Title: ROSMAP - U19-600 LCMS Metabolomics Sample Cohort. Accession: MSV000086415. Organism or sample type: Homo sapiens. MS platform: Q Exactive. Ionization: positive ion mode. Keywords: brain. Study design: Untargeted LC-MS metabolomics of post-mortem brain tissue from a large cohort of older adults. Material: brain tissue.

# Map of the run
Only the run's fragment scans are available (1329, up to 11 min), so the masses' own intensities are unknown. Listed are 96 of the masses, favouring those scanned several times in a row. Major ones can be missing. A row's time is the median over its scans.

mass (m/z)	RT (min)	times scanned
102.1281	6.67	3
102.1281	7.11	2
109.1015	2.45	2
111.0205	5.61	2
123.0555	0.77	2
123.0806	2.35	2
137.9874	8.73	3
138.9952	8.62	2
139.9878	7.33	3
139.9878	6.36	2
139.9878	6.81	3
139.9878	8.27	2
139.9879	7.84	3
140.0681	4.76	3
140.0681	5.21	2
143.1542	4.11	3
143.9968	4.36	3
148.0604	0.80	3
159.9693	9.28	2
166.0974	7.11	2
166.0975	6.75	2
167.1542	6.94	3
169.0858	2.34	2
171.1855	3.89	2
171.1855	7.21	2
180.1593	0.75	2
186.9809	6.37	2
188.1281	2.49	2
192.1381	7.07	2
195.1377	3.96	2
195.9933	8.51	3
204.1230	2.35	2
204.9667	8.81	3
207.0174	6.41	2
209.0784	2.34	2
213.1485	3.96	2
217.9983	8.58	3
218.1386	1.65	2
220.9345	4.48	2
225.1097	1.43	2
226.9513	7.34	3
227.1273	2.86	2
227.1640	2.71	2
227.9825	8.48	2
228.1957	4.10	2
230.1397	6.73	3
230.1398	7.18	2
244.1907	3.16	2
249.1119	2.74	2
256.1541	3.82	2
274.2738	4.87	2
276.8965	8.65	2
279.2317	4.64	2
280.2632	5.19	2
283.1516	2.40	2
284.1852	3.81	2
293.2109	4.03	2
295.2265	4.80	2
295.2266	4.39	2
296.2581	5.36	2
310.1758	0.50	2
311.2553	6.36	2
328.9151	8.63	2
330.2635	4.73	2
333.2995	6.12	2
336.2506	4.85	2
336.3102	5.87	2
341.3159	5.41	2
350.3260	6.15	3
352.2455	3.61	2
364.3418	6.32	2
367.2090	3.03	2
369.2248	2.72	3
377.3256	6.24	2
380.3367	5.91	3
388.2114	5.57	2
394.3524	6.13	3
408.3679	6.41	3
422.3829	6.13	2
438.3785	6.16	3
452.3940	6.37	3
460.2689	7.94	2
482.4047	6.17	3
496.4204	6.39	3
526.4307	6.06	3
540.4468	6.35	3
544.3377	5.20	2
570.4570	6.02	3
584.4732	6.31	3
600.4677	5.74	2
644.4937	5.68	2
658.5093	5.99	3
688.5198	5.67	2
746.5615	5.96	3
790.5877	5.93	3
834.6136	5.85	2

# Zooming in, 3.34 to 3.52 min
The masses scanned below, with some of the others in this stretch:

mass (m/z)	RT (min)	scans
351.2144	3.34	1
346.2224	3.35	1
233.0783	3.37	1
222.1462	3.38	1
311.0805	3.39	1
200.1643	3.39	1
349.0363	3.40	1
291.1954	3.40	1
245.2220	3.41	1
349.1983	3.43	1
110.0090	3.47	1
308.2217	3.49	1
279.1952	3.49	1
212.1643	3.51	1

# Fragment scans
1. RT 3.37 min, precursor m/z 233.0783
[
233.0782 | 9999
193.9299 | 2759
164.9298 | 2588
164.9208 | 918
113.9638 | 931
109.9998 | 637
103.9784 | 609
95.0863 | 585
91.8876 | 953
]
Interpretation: Composition C11H14NaO4+; not identified further. This scan alone may not settle the call.

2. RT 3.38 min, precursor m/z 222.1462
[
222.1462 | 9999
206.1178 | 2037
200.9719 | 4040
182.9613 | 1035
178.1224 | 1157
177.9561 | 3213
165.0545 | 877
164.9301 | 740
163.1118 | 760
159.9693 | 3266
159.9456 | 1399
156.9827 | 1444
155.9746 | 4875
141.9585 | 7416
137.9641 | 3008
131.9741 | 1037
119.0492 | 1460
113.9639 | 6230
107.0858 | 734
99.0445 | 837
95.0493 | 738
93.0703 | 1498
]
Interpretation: Composition C11H21NNaO2+; not identified further. Another ion of the same compound would help confirm this. Some main peaks are unassigned, so the spectrum may be mixed.

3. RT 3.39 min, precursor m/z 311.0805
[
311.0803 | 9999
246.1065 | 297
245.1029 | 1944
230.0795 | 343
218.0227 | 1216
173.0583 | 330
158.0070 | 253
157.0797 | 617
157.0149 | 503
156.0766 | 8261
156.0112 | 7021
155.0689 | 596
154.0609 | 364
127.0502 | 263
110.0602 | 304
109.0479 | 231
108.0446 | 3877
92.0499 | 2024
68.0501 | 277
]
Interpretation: C12H14N4O4S, seen as [M+H]+. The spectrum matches Sulfadimethoxine, c1c(NS(=O)(=O)c2ccc(N)cc2)nc(OC)nc1OC (MSI level 2). Ambiguous: Sulfadoxine (COc1ncnc(NS(=O)(=O)c2ccc(N)cc2)c1OC) fits too. (Benzenoids / Benzene and substituted derivatives).
Annotated peaks:
  92.0499: C6H6N+
  108.0446: C6H6NO+
  110.0602: C6H8NO+
  127.0502: C5H7N2O2+ loss of C7H8N2O2S
  154.0609: C6H8N3O2+ loss of C6H7NO2S
  156.0112: C6H6NO2S+ loss of C6H9N3O2
  156.0766: C6H10N3O2+ loss of C6H5NO2S
  218.0227: C6H8N3O4S+ loss of C6H7N
  245.1029: C12H13N4O2+ loss of H2O2S
  311.0803: C12H15N4O4S+ precursor

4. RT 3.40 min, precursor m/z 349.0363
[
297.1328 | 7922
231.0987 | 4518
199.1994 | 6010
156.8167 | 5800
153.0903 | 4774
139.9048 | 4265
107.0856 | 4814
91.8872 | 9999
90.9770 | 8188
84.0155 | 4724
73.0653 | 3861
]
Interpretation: Comes out with scan 3, and together they fit one molecule, C12H14N4O4S, as [M+H]+ there and [M+K]+ here. So this ion is probably C12H14KN4O4S+.

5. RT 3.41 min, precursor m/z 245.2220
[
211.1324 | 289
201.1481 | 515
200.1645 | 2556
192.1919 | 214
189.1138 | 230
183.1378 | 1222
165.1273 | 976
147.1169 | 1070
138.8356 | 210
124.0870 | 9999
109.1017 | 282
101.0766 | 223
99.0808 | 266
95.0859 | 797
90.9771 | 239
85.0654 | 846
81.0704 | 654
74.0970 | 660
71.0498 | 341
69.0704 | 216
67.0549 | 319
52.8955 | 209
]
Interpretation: Mass differences fit C2H7N to 200.1645. By mass alone: 85.0654 C5H9O+, 74.0970 C4H12N+.

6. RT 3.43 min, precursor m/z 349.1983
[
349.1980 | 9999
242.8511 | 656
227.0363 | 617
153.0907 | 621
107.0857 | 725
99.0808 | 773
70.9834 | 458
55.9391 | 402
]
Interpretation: Best ion formula, uncertain: C18H30NaO5+. This scan alone may not settle the call.

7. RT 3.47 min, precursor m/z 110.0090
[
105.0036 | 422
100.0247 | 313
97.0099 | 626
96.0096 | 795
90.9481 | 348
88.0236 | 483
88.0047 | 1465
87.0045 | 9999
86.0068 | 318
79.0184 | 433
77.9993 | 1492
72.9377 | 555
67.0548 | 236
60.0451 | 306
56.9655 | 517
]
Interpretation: Probably not a sample metabolite as such: magnesium adduct ion, MgC3H4NO2+.

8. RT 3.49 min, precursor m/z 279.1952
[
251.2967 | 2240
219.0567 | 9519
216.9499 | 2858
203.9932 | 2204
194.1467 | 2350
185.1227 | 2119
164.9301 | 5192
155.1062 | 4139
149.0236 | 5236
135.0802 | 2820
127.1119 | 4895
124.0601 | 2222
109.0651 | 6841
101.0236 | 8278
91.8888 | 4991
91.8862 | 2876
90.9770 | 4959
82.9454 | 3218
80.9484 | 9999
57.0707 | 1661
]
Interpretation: Best ion formula, uncertain: C17H27O3+. This scan alone may not settle the call.

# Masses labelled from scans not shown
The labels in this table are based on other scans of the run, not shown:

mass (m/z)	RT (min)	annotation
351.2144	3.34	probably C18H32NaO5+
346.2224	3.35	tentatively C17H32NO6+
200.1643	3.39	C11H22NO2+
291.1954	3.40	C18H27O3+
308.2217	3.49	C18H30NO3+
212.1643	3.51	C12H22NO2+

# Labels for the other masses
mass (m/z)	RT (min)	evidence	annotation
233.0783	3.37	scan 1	probably C11H14NaO4+
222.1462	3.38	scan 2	probably C11H21NNaO2+ (the spectrum may be mixed)
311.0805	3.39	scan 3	putatively Sulfadimethoxine or an isomer, C12H14N4O4S [M+H]+, often an added standard
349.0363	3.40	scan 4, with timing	probably [M+K]+ of the molecule that gives 311.0805 (putatively Sulfadimethoxine or an isomer), often an added standard
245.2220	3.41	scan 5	no label
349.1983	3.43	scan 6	tentatively C18H30NaO5+
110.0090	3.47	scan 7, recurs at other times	probably a magnesium adduct ion (perhaps background, or a peak's tail)
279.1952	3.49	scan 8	tentatively C17H27O3+

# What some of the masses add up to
- At 3.39 min, 2 masses probably come from one molecule, putatively Sulfadimethoxine or an isomer (C12H14N4O4S), often an added standard: 311.0805 [M+H]+ and 349.0363 [M+K]+.